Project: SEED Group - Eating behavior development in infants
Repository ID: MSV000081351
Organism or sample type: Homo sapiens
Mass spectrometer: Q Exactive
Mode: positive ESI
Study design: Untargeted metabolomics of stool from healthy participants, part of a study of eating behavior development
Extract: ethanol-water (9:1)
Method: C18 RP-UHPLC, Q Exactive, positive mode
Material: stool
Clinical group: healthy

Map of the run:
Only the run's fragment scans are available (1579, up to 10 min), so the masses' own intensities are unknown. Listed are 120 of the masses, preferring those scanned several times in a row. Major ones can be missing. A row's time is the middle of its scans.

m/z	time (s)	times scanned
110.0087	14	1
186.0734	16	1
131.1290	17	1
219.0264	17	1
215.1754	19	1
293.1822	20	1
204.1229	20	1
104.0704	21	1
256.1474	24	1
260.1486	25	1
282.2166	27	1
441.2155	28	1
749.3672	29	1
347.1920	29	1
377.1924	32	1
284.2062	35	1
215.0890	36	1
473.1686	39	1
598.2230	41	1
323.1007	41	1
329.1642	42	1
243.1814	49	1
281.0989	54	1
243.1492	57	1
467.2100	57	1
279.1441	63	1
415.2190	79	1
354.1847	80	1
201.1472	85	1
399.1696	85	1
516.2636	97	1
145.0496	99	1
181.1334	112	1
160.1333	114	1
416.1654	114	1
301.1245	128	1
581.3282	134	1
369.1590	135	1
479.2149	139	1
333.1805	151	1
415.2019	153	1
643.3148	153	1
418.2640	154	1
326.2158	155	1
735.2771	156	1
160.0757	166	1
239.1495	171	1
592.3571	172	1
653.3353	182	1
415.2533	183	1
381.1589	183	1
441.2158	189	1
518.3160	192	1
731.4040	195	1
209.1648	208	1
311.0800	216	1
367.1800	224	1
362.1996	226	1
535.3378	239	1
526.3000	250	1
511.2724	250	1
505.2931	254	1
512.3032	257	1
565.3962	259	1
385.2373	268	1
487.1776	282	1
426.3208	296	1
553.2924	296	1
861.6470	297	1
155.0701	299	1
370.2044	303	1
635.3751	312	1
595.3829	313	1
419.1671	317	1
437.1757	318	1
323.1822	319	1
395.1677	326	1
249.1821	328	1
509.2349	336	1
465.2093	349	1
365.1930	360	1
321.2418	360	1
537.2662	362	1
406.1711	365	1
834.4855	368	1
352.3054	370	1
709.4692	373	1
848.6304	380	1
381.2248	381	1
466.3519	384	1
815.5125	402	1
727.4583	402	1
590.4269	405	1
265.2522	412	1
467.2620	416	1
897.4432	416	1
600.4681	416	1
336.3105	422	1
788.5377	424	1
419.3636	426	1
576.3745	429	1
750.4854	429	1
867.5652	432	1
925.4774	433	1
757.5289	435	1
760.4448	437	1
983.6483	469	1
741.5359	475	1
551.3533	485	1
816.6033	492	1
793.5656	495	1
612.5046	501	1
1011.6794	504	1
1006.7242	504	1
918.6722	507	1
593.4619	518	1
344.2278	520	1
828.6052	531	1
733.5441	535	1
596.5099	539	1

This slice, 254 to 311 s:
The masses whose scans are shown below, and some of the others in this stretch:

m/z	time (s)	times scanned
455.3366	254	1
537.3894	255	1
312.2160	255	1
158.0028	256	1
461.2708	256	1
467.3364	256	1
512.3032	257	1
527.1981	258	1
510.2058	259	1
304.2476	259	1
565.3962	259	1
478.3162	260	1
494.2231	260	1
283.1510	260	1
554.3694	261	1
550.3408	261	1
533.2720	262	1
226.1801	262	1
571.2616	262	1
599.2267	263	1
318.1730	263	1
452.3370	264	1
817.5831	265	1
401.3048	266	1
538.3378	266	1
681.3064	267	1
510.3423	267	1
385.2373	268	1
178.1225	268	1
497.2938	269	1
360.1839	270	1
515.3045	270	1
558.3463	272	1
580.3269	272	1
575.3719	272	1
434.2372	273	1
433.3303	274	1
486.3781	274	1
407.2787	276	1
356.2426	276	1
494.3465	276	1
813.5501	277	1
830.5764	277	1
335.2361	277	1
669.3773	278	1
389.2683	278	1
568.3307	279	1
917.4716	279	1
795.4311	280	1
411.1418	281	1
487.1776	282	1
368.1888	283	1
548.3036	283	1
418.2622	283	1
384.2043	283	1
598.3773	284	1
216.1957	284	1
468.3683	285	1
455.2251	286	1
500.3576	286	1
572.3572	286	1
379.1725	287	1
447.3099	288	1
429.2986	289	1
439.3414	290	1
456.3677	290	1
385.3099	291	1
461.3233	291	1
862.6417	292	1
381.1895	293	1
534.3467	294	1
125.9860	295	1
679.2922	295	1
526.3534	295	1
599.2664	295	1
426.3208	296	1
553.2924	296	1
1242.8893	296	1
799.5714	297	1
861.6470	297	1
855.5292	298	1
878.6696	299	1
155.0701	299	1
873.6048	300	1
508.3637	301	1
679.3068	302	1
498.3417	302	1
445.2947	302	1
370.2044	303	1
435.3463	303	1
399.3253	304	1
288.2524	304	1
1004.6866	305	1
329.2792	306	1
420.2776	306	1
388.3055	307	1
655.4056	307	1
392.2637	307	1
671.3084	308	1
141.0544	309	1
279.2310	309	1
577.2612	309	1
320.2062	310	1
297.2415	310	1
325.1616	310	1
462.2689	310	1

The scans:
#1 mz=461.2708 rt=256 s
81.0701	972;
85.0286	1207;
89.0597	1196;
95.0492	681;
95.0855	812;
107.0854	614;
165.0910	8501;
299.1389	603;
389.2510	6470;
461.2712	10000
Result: C21H42NaO9+; most likely C21H42O9 as [M+Na]+. No structure assigned. A better scan would help confirm this. (p = 0.81).
Ranked candidates for C21H42O9 [M+Na]+: CCCCCCOCCOCCOCCOCCOCCOCCOCCC(=O)O: 0.31 | CC(O)COC(C)COC(C)COC(C)COC(C)COC(C)COCCC(=O)O: 0.14 | other: 0.55
Assigned peaks: 81.0701 C6H9+ | 85.0286 C4H5O2+ | 89.0597 C4H9O2+ | 95.0492 C6H7O+ | 95.0855 C7H11+ | 107.0854 C8H11+ | 165.0910 C10H13O2+ | 389.2510 C18H38NaO7+ | 461.2712 C21H42NaO9+ (precursor)

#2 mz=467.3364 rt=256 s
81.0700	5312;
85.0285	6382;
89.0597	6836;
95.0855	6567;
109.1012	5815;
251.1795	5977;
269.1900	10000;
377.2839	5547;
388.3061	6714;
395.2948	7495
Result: C27H47O6+; most likely C27H46O6 as [M+H]+. No structure assigned. (p = 0.83). Likely class: Steroids and steroid derivatives.
Assigned peaks: 81.0700 C6H9+ | 85.0285 C4H5O2+ | 95.0855 C7H11+ | 109.1012 C8H13+ | 251.1795 C19H23+ | 377.2839 C27H37O+ | 395.2948 C27H39O2+

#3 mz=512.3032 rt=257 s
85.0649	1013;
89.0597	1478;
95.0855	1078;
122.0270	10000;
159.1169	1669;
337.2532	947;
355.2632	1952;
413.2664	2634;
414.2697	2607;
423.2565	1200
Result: Ion formula probably C27H46NO6S+. (p = 0.80).
Assigned peaks: 85.0649 C5H9O+ | 95.0855 C7H11+ | 122.0270 C3H8NO2S+ | 159.1169 C12H15+ | 337.2532 C24H33O+ | 355.2632 C24H35O2+ | 423.2565 C24H39O4S+

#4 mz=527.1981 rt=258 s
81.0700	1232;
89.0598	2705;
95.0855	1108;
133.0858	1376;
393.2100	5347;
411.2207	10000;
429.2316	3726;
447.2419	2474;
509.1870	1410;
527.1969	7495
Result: Neutral losses: H2O to 509.1870, SO3 to 447.2419. Fragments with one fitting formula: 95.0855 C7H11+, 89.0598 C4H9O2+, 81.0700 C6H9+. Possible markers: 89.0598 (polyethylene glycol unit).

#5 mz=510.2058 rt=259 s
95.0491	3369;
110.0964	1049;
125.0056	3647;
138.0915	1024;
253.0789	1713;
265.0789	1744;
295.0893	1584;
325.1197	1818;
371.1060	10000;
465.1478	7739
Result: Neutral losses: C2H7N to 465.1478. Fragments with one fitting formula: 138.0915 C8H12NO+, 110.0964 C7H12N+, 95.0491 C6H7O+. Tentative formulas, best first: C27H32N3O5S+ 0.20.

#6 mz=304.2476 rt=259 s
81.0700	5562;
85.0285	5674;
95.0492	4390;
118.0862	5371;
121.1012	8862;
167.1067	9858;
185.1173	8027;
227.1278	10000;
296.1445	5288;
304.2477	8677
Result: C16H34NO4+; most likely C16H34NO4 as [M]+. No structure assigned. A better scan would help confirm this. (p = 0.73).
Ranked candidates for C16H34NO4 [M]+: CCCCCCCCCC[N+](CCO)(CCO)CC(=O)O (in silico): 0.16 | other: 0.84
Assigned peaks: 81.0700 C6H9+ | 85.0285 C4H5O2+ | 95.0492 C6H7O+ | 118.0862 C5H12NO2+ | 121.1012 C9H13+ | 167.1067 C10H15O2+ | 304.2477 C16H34NO4+ (precursor)

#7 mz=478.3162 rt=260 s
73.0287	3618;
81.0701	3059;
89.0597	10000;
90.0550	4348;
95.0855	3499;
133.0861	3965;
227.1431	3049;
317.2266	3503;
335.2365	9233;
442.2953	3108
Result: Composition C27H44NO6+; not identified further. (p = 0.99). Likely class: Steroids and steroid derivatives.
Assigned peaks: 73.0287 C3H5O2+ | 81.0701 C6H9+ | 90.0550 C3H8NO2+ | 95.0855 C7H11+ | 227.1431 C16H19O+ | 317.2266 C24H29+ | 335.2365 C24H31O+ | 442.2953 C27H40NO4+

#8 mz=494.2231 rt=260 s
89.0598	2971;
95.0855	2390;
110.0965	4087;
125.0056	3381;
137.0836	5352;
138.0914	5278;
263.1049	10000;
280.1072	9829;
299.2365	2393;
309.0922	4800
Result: Fragments with one fitting formula: 138.0914 C8H12NO+, 110.0965 C7H12N+, 95.0855 C7H11+, 89.0598 C4H9O2+. Possible markers: 89.0598 (polyethylene glycol unit).

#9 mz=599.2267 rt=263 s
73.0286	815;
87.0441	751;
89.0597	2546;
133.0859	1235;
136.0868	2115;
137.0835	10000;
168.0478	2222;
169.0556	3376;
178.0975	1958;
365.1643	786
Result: Fragments with one fitting formula: 136.0868 C7H10N3+, 89.0597 C4H9O2+, 87.0441 C4H7O2+, 73.0286 C3H5O2+. Possible markers: 89.0597 (polyethylene glycol unit).

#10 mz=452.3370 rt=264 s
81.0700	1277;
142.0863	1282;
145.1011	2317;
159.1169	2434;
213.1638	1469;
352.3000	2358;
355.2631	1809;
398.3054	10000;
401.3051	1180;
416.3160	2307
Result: [M+H]+ of C26H45NO5; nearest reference C12CCC(C(C)CCCNCC(=O)O)C1(C)C(O)CC1C2C(O)CC2CC(O)CCC21C, or a close isomer.
Assigned peaks: 81.0700 C6H9+ | 145.1011 C11H13+ | 159.1169 C12H15+ | 213.1638 C16H21+ | 352.3000 C25H38N+ | 398.3054 C26H40NO2+ | 416.3160 C26H42NO3+

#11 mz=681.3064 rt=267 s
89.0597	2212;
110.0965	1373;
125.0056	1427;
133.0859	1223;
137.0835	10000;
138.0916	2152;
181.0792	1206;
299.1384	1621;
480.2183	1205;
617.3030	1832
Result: Fragments with one fitting formula: 138.0916 C8H12NO+, 110.0965 C7H12N+, 89.0597 C4H9O2+. Possible markers: 89.0597 (polyethylene glycol unit).

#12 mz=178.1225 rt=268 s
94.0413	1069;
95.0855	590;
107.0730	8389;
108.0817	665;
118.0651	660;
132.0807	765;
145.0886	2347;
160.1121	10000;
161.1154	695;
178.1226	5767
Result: C11H16NO+; most likely C11H15NO as [M+H]+. No structure assigned. (p = 0.94).
Assigned peaks: 94.0413 C6H6O+• | 95.0855 C7H11+ | 107.0730 C7H9N+• | 108.0817 C7H10N+ | 118.0651 C8H8N+ | 132.0807 C9H10N+ | 145.0886 C10H11N+• | 160.1121 C11H14N+ | 178.1226 C11H16NO+ (precursor)

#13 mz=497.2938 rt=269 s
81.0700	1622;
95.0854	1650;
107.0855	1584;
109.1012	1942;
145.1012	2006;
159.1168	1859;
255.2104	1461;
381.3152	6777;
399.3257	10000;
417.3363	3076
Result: Composition C27H45O6S+; not identified further. (p = 1.00). Likely class: Steroids and steroid derivatives.
Assigned peaks: 81.0700 C6H9+ | 95.0854 C7H11+ | 107.0855 C8H11+ | 109.1012 C8H13+ | 145.1012 C11H13+ | 159.1168 C12H15+ | 255.2104 C19H27+ | 399.3257 C27H43O2+ | 417.3363 C27H45O3+

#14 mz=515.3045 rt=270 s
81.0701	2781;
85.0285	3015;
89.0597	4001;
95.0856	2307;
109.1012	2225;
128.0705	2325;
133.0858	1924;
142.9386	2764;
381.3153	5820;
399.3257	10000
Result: Composition C27H47O7S+; not identified further. (p = 1.00).
Assigned peaks: 81.0701 C6H9+ | 85.0285 C4H5O2+ | 95.0856 C7H11+ | 109.1012 C8H13+

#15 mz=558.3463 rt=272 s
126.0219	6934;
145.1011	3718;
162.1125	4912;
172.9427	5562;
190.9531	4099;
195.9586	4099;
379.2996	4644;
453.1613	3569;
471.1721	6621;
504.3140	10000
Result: C29H52NO7S+; most likely C29H51NO7S as [M+H]+. No structure assigned. (p = 0.91). Likely class: Steroids and steroid derivatives.
Assigned peaks: 126.0219 C2H8NO3S+ | 145.1011 C11H13+ | 162.1125 C7H16NO3+ | 379.2996 C27H39O+ | 504.3140 C29H46NO4S+

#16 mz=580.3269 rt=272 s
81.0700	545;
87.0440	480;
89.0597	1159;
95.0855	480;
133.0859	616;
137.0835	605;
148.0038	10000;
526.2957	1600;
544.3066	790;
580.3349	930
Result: Appears at about the same time as scan 15, and together they fit one molecule, C29H51NO7S, as [M+H]+ there and [M+Na]+ here. That would make the ion C29H51NNaO7S+.
Assigned peaks: 81.0700 C6H9+ | 87.0440 C4H7O2+ | 95.0855 C7H11+

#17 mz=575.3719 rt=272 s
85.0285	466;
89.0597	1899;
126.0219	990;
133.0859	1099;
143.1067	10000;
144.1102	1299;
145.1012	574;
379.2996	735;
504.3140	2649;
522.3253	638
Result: Appears at about the same time as scan 15, and together they fit one molecule, C29H51NO7S, as [M+H]+ there and [M+NH4]+ here. [M+NH4]+ of C29H51NO7S; a weak lead is CC(CCCC(C)C1CCC2C3C(O)CC4CC(O)CCC4(C)C3CC(O)C12C)C(=O)NCCS(=O)(=O)O or something close to it. (p = 0.52). Likely class: Steroids and steroid derivatives.
Ranked candidates for C29H51NO7S [M+NH4]+: CC(CCCC(C)C1CCC2C3C(O)CC4CC(O)CCC4(C)C3CC(O)C12C)C(=O)NCCS(=O)(=O)O: 0.21 | CC(CCCC(C)C1CCC2C3C(O)CC4CC(O)CC(O)C4(C)C3CCC12C)C(=O)NCCS(=O)(=O)O: 0.04 | other: 0.75
Assigned peaks: 85.0285 C4H5O2+ | 126.0219 C2H8NO3S+ | 143.1067 C8H15O2+ | 145.1012 C11H13+ | 504.3140 C29H46NO4S+ | 522.3253 C29H48NO5S+

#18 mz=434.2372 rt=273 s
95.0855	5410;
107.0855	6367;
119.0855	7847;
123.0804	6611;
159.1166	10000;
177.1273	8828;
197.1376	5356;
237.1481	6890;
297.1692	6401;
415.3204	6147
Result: Ion formula probably C20H36NO9+. A better scan would help confirm this. (p = 0.90).
Assigned peaks: 95.0855 C7H11+ | 107.0855 C8H11+ | 119.0855 C9H11+ | 123.0804 C8H11O+ | 159.1166 C12H15+ | 177.1273 C12H17O+ | 237.1481 C14H21O3+ | 297.1692 C16H25O5+

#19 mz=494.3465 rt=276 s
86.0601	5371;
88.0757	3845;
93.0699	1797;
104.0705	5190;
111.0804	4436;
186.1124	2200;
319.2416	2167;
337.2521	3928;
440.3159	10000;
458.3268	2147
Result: C28H48NO6+; most likely C28H47NO6 as [M+H]+. No structure assigned. (p = 0.96). Likely class: Steroids and steroid derivatives.
Assigned peaks: 86.0601 C4H8NO+ | 88.0757 C4H10NO+ | 93.0699 C7H9+ | 104.0705 C4H10NO2+ | 111.0804 C7H11O+ | 186.1124 C9H16NO3+ | 440.3159 C28H42NO3+ | 458.3268 C28H44NO4+

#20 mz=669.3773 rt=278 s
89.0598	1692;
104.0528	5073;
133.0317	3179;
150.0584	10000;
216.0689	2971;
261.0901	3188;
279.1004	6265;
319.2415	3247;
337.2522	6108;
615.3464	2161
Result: C34H57N2O9S+; most likely C34H56N2O9S as [M+H]+. No structure assigned. (p = 0.99). Likely class: Steroids and steroid derivatives.
Ranked candidates for C34H56N2O9S [M+H]+: CSCCC(NC(=O)CCC(NC(=O)CCC(C)C1CCC2C3C(O)CC4CC(O)CCC4(C)C3CC(O)C12C)C(=O)O)C(=O)O (in silico): 0.20 | other: 0.80
Assigned peaks: 104.0528 C4H10NS+ | 133.0317 C5H9O2S+ | 150.0584 C5H12NO2S+ | 216.0689 C9H14NO3S+ | 615.3464 C34H51N2O6S+

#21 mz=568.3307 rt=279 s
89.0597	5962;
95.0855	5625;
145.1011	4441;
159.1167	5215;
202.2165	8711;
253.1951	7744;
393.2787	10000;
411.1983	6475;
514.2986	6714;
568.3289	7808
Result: Composition C30H50NO7S+; not identified further. (p = 0.93).
Assigned peaks: 95.0855 C7H11+ | 145.1011 C11H13+ | 159.1167 C12H15+ | 202.2165 C12H28NO+ | 253.1951 C19H25+ | 393.2787 C27H37O2+ | 514.2986 C30H44NO4S+ | 568.3289 C30H50NO7S+ (precursor)

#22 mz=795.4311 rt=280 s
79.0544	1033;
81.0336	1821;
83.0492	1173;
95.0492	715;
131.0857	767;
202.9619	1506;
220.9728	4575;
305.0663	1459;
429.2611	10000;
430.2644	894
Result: Fragments with one fitting formula: 131.0857 C10H11+, 95.0492 C6H7O+, 83.0492 C5H7O+, 81.0336 C5H5O+, 79.0544 C6H7+.

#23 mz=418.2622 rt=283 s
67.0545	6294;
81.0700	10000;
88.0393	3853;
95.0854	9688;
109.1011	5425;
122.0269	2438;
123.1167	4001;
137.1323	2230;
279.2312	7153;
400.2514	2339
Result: C21H40NO5S+; most likely C21H39NO5S as [M+H]+. No structure assigned. (p = 0.89).
Ranked candidates for C21H39NO5S [M+H]+: CCCCCC(O)C(CC=CCCCCCCCC(=O)O)SCC(N)C(=O)O (in silico): 0.12 | other: 0.88
Assigned peaks: 67.0545 C5H7+ | 81.0700 C6H9+ | 88.0393 C3H6NO2+ | 95.0854 C7H11+ | 109.1011 C8H13+ | 122.0269 C3H8NO2S+ | 123.1167 C9H15+ | 137.1323 C10H17+ | 279.2312 C18H31O2+ | 400.2514 C21H38NO4S+

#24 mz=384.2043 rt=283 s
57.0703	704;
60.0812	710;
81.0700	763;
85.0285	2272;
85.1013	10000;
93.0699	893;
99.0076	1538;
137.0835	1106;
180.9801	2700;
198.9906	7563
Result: C16H34NO7S+; most likely C16H30O7S as [M+NH4]+. No structure assigned. (p = 0.95).
Ranked candidates for C16H30O7S [M+NH4]+: 1,4-di(hexan-2-yloxy)-1,4-dioxobutane-2-sulfonic acid, CCCCC(C)OC(=O)CC(C(=O)OC(C)CCCC)S(=O)(=O)O: 0.06 | CC(C)CC(C)OC(=O)CC(C(=O)OC(C)CC(C)C)S(=O)(=O)O: 0.05 | 1,4-bis(2-ethylbutoxy)-1,4-dioxobutane-2-sulfonic acid, CCC(CC)COC(=O)CC(C(=O)OCC(CC)CC)S(=O)(=O)O: 0.04 | 1,4-dihexoxy-1,4-dioxobutane-2-sulfonic acid, CCCCCCOC(=O)CC(C(=O)OCCCCCC)S(=O)(=O)O: 0.03 | CC(OC(=O)CC(C(=O)OC(C)C(C)(C)C)S(=O)(=O)O)C(C)(C)C: 0.03 | other: 0.79
Assigned peaks: 57.0703 C4H9+ | 81.0700 C6H9+ | 85.0285 C4H5O2+ | 85.1013 C6H13+ | 93.0699 C7H9+ | 99.0076 C4H3O3+ | 180.9801 C4H5O6S+ | 198.9906 C4H7O7S+

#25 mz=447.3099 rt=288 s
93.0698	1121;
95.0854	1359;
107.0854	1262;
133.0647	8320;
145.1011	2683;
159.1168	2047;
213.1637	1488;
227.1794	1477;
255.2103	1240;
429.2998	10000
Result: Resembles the [M+H-2H2O]+ spectrum of a known compound (COC(=O)C(CO)CCCC(C)C1CCC2C3C(O)CC4CC(O)CCC4(C)C3CC(O)C12C, m/z 445.3312); the precursor differs by +O -CH2. That gives C27H43O5+. The link is tentative.
Assigned peaks: 95.0854 C7H11+ | 107.0854 C8H11+ | 133.0647 C9H9O+ | 145.1011 C11H13+ | 159.1168 C12H15+ | 213.1637 C16H21+ | 227.1794 C17H23+ | 255.2103 C19H27+ | 429.2998 C27H41O4+

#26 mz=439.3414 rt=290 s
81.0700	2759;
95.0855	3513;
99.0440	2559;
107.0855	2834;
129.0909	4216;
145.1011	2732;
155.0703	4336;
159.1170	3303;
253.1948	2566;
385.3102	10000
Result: C26H47O5+; most likely C26H46O5 as [M+H]+. No structure assigned. (p = 0.98).
Ranked candidates for C26H46O5 [M+H]+: CC(O)C(O)CCC(C)C1CCC2C3C(O)CC4CC(O)CCC4(C)C3CC(O)C12C: 0.13 | CC(CCC(O)CCO)C1CCC2C3C(O)CC4CC(O)CCC4(C)C3CC(O)C12C: 0.05 | CC(CCC(O)C(O)CO)C1CCC2C3C(O)CC4CC(O)CCC4(C)C3CCC12C (in silico): 0.05 | other: 0.77
Assigned peaks: 81.0700 C6H9+ | 95.0855 C7H11+ | 99.0440 C5H7O2+ | 107.0855 C8H11+ | 129.0909 C7H13O2+ | 145.1011 C11H13+ | 155.0703 C8H11O3+ | 159.1170 C12H15+ | 385.3102 C26H41O2+

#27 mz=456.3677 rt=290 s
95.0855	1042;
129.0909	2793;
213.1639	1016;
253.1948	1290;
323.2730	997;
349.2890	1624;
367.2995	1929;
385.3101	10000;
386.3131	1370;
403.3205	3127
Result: Comes out with scan 26, and together they fit one molecule, C26H46O5, as [M+H]+ there and [M+NH4]+ here. [M+NH4]+ of C26H46O5; a weak lead is CC(O)C(O)CCC(C)C1CCC2C3C(O)CC4CC(O)CCC4(C)C3CC(O)C12C or something close to it. (p = 0.52). Likely class: Steroids and steroid derivatives.
Ranked candidates for C26H46O5 [M+NH4]+: CC(O)C(O)CCC(C)C1CCC2C3C(O)CC4CC(O)CCC4(C)C3CC(O)C12C: 0.22 | CC(CCC(O)CCO)C1CCC2C3C(O)CC4CC(O)CCC4(C)C3CC(O)C12C: 0.13 | other: 0.65
Assigned peaks: 95.0855 C7H11+ | 129.0909 C7H13O2+ | 213.1639 C16H21+ | 323.2730 C24H35+ | 367.2995 C26H39O+ | 385.3101 C26H41O2+ | 403.3205 C26H43O3+

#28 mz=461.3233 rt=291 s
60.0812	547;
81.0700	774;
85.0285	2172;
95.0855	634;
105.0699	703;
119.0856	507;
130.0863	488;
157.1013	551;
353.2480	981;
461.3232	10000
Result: Comes out with scan 27, and together they fit one molecule, C26H46O5, as [M+NH4]+ there and [M+Na]+ here. The ion is then C26H46NaO5+.
Assigned peaks: 81.0700 C6H9+ | 85.0285 C4H5O2+ | 95.0855 C7H11+ | 105.0699 C8H9+ | 119.0856 C9H11+ | 157.1013 C12H13+ | 461.3232 C26H46NaO5+ (precursor)

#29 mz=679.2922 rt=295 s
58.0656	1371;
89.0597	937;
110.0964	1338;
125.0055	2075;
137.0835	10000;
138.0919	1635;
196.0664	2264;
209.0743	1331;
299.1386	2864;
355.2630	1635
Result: Fragments with one fitting formula: 138.0919 C8H12NO+, 110.0964 C7H12N+, 89.0597 C4H9O2+, 58.0656 C3H8N+.

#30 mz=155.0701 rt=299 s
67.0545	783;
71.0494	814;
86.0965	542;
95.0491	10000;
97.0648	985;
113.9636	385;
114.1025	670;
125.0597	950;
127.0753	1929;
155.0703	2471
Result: Composition C8H11O3+; not identified further. (p = 1.00).
Assigned peaks: 67.0545 C5H7+ | 71.0494 C4H7O+ | 95.0491 C6H7O+ | 97.0648 C6H9O+ | 125.0597 C7H9O2+ | 127.0753 C7H11O2+ | 155.0703 C8H11O3+ (precursor)

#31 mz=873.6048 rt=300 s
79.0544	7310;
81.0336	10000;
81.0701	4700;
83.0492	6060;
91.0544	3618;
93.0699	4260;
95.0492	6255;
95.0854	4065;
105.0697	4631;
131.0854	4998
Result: Fragments with one fitting formula: 131.0854 C10H11+, 105.0697 C8H9+, 95.0854 C7H11+, 95.0492 C6H7O+, 93.0699 C7H9+, 91.0544 C7H7+, 83.0492 C5H7O+, 81.0701 C6H9+, 81.0336 C5H5O+, 79.0544 C6H7+. Possible markers: 91.0544 (benzyl or tropylium).

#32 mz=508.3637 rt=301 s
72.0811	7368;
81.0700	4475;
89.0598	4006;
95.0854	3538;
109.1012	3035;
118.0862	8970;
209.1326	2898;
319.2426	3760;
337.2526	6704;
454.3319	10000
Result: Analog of Cholylsarcosine (CC(CCC(=O)N(C)CC(=O)O)C1CCC2C3C(O)CC4CC(O)CCC4(C)C3CC(O)C12C); mass difference +28.0313, +C2H4. So [M+H]+ of C29H49NO6. The scaffold is a hypothesis.
Assigned peaks: 72.0811 C4H10N+ | 81.0700 C6H9+ | 95.0854 C7H11+ | 109.1012 C8H13+ | 118.0862 C5H12NO2+ | 209.1326 C16H17+ | 454.3319 C29H44NO3+

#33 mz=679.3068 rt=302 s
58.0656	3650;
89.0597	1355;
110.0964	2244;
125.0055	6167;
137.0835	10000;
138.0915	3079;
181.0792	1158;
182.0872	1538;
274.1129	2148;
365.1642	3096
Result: Fragments with one fitting formula: 138.0915 C8H12NO+, 110.0964 C7H12N+, 89.0597 C4H9O2+, 58.0656 C3H8N+.

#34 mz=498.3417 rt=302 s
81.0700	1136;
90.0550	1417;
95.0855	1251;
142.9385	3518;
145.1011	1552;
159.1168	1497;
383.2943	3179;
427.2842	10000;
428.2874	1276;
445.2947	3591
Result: C27H48NO7+; most likely C27H44O7 as [M+NH4]+. No structure assigned. (p = 0.97). Likely class: Steroids and steroid derivatives.
Ranked candidates for C27H44O7 [M+NH4]+: CC(CCCC(C(=O)O)C(=O)O)C1CCC2C3C(O)CC4CC(O)CCC4(C)C3CC(O)C12C (in silico): 0.13 | other: 0.87
Assigned peaks: 81.0700 C6H9+ | 95.0855 C7H11+ | 145.1011 C11H13+ | 159.1168 C12H15+ | 383.2943 C26H39O2+ | 427.2842 C27H39O4+ | 445.2947 C27H41O5+

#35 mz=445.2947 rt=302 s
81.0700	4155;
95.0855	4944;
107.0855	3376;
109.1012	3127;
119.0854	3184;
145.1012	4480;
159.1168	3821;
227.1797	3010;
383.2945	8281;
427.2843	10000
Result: Appears at about the same time as scan 34, and the two masses fit one molecule, C27H44O7, as [M+NH4]+ there and [M+H-2H2O]+ here. That would make the ion C27H41O5+.
Assigned peaks: 95.0855 C7H11+ | 107.0855 C8H11+ | 109.1012 C8H13+ | 119.0854 C9H11+ | 145.1012 C11H13+ | 159.1168 C12H15+ | 227.1797 C17H23+ | 427.2843 C27H39O4+

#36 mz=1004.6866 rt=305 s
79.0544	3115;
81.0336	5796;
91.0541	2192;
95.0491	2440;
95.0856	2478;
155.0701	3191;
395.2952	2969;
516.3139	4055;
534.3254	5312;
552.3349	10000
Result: Fragments with one fitting formula: 155.0701 C8H11O3+, 95.0856 C7H11+, 95.0491 C6H7O+, 91.0541 C7H7+, 81.0336 C5H5O+, 79.0544 C6H7+. Possible markers: 91.0541 (benzyl or tropylium).

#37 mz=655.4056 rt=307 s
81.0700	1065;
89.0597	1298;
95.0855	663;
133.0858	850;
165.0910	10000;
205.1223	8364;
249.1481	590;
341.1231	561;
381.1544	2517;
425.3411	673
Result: Ion formula probably C35H59O11+. (p = 0.71).
Ranked candidates for C35H58O11 [M+H]+: Cc1c(C)c2c(c(C)c1OC1OC(C(=O)O)C(O)C(O)C1O)CCC(C)(CCCC(C)CCCC(C)(O)CCC(O)C(C)(C)O)O2 (in silico): 0.12 | Cc1c(C)c2c(c(C)c1O)CCC(C)(CCCC(C)CCCC(C)(O)CCC(O)C(C)(C)OC1OC(C(=O)O)C(O)C(O)C1O)O2 (in silico): 0.04 | other: 0.84
Assigned peaks: 81.0700 C6H9+ | 89.0597 C4H9O2+ | 95.0855 C7H11+ | 165.0910 C10H13O2+ | 205.1223 C13H17O2+ | 249.1481 C15H21O3+ | 341.1231 C16H21O8+ | 381.1544 C19H25O8+ | 425.3411 C29H45O2+

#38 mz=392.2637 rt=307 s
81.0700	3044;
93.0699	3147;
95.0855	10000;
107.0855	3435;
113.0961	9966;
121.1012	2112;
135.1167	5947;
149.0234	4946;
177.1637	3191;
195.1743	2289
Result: C19H38NO7+; most likely C19H34O7 as [M+NH4]+. No structure assigned. (p = 0.98).
Assigned peaks: 81.0700 C6H9+ | 93.0699 C7H9+ | 95.0855 C7H11+ | 107.0855 C8H11+ | 113.0961 C7H13O+ | 121.1012 C9H13+ | 135.1167 C10H15+ | 149.0234 C8H5O3+ | 177.1637 C13H21+ | 195.1743 C13H23O+

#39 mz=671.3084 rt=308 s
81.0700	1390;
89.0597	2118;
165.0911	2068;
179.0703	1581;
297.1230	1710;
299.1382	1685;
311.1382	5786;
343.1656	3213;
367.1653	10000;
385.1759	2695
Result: Fragments with one fitting formula: 89.0597 C4H9O2+, 81.0700 C6H9+. Possible markers: 89.0597 (polyethylene glycol unit).

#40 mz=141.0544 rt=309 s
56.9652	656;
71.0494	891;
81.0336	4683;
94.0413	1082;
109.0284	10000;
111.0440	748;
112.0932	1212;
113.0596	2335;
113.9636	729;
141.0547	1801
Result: C7H9O3+; most likely C7H8O3 as [M+H]+. No structure assigned. (p = 0.79).
Assigned peaks: 71.0494 C4H7O+ | 81.0336 C5H5O+ | 94.0413 C6H6O+• | 109.0284 C6H5O2+ | 111.0440 C6H7O2+ | 113.0596 C6H9O2+ | 141.0547 C7H9O3+ (precursor)

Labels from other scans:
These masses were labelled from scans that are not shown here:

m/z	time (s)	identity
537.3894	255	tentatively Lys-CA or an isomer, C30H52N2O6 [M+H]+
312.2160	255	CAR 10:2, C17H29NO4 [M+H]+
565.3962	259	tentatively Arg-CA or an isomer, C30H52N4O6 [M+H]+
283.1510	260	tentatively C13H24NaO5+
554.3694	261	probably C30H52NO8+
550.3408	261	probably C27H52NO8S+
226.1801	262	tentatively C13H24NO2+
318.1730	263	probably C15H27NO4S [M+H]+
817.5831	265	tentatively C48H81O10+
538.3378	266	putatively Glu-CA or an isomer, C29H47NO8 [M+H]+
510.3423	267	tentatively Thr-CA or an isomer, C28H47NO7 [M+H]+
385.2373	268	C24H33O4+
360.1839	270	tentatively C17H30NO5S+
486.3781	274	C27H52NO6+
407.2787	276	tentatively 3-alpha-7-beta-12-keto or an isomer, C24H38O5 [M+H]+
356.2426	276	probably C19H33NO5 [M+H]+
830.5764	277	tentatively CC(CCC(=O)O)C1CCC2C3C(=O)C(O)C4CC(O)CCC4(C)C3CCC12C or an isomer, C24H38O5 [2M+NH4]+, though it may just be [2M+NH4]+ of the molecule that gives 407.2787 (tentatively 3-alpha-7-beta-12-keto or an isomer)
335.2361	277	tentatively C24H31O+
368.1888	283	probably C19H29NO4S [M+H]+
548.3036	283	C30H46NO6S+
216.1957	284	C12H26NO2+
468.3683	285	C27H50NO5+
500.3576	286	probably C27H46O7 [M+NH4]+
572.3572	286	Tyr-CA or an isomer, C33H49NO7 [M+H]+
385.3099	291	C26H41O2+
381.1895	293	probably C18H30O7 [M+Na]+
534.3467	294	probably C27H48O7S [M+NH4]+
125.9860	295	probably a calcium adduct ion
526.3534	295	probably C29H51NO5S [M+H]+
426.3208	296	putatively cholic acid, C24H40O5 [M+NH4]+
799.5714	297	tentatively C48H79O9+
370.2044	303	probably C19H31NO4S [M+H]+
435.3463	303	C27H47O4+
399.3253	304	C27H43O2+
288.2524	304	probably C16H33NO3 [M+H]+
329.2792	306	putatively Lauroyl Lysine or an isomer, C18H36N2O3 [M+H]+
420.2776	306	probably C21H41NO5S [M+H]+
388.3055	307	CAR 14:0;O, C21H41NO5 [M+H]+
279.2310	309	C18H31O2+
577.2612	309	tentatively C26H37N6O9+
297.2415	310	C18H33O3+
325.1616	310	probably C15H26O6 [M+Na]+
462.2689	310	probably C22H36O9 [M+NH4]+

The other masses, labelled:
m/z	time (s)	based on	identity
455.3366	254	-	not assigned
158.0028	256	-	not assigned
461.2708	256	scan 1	probably C21H42O9 [M+Na]+
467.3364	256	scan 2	probably C27H46O6 [M+H]+
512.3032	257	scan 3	tentatively C27H46NO6S+
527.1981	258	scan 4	not assigned
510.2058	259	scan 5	not assigned
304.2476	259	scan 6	probably C16H34NO4 [M]+
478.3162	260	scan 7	C27H44NO6+
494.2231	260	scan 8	not assigned
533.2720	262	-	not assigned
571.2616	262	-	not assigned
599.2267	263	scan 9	not assigned
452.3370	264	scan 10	tentatively CC(CCCNCC(=O)O)C1CCC2C3C(O)CC4CC(O)CCC4(C)C3CC(O)C12C or an isomer, C26H45NO5 [M+H]+
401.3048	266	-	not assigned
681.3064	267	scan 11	not assigned
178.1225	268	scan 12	probably C11H15NO [M+H]+
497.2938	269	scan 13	C27H45O6S+
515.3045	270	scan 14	C27H47O7S+
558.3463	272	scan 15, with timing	probably [M+H]+ of the molecule that gives 575.3719 (C29H51NO7S)
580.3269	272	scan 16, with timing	probably [M+Na]+ of the molecule that gives 575.3719 (C29H51NO7S)
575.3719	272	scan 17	tentatively CC(CCCC(C)C1CCC2C3C(O)CC4CC(O)CCC4(C)C3CC(O)C12C)C(=O)NCCS(=O)(=O)O or an isomer, C29H51NO7S [M+NH4]+
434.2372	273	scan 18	tentatively C20H36NO9+
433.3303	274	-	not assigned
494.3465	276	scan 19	probably C28H47NO6 [M+H]+
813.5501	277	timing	probably [2M+H]+ of the molecule that gives 407.2787 (tentatively 3-alpha-7-beta-12-keto or an isomer)
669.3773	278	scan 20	probably C34H56N2O9S [M+H]+
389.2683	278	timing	probably [M+H-H2O]+ of the molecule that gives 407.2787 (tentatively 3-alpha-7-beta-12-keto or an isomer)
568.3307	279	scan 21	C30H50NO7S+
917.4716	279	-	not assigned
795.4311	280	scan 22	not assigned
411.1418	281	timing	probably [M+2Na-H]+ of the molecule that gives 384.2043 (C16H30O7S)
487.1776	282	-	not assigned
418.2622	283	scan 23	probably C21H39NO5S [M+H]+
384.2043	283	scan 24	probably C16H30O7S [M+NH4]+
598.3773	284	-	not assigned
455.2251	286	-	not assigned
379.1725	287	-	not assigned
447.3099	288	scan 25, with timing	probably [M+H-2H2O]+ of the molecule that gives 500.3576 (C27H46O7)
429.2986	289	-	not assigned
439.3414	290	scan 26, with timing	probably [M+H]+ of the molecule that gives 456.3677 (C26H46O5)
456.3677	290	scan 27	tentatively CC(O)C(O)CCC(C)C1CCC2C3C(O)CC4CC(O)CCC4(C)C3CC(O)C12C or an isomer, C26H46O5 [M+NH4]+
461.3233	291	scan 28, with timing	probably [M+Na]+ of the molecule that gives 456.3677 (C26H46O5)
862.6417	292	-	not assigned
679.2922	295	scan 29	not assigned
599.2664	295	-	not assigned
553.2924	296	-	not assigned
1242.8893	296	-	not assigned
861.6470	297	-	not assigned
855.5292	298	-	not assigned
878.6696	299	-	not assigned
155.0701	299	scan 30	C8H11O3+
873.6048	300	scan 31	not assigned
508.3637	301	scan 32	probably C29H49NO6 [M+H]+
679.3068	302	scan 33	not assigned
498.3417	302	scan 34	probably C27H44O7 [M+NH4]+
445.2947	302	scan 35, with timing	probably [M+H-2H2O]+ of the molecule that gives 498.3417 (C27H44O7)
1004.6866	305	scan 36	not assigned
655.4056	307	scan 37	tentatively C35H59O11+
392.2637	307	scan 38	probably C19H34O7 [M+NH4]+
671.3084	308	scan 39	not assigned
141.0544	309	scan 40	probably C7H8O3 [M+H]+
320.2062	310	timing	probably [M+NH4]+ of the molecule that gives 325.1616 (C15H26O6)

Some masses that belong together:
- At 272 s, 3 masses probably come from one molecule, tentatively CC(CCCC(C)C1CCC2C3C(O)CC4CC(O)CCC4(C)C3CC(O)C12C)C(=O)NCCS(=O)(=O)O or an isomer (C29H51NO7S): 575.3719 [M+NH4]+, 558.3463 [M+H]+ and 580.3269 [M+Na]+.
- At 276 s, 3 masses probably come from one molecule, tentatively 3-alpha-7-beta-12-keto or an isomer (C24H38O5): 407.2787 [M+H]+, 389.2683 [M+H-H2O]+ and 813.5501 [2M+H]+.
- At 283 s, 2 masses probably come from one molecule, C16H30O7S: 384.2043 [M+NH4]+ and 411.1418 [M+2Na-H]+.
- At 286 s, 2 masses probably come from one molecule, C27H46O7: 500.3576 [M+NH4]+ and 447.3099 [M+H-2H2O]+.
- At 290 s, 3 masses probably come from one molecule, tentatively CC(O)C(O)CCC(C)C1CCC2C3C(O)CC4CC(O)CCC4(C)C3CC(O)C12C or an isomer (C26H46O5): 456.3677 [M+NH4]+, 439.3414 [M+H]+ and 461.3233 [M+Na]+.
- At 302 s, 2 masses probably come from one molecule, C27H44O7: 498.3417 [M+NH4]+ and 445.2947 [M+H-2H2O]+.
- At 310 s, 2 masses probably come from one molecule, C15H26O6: 325.1616 [M+Na]+ and 320.2062 [M+NH4]+.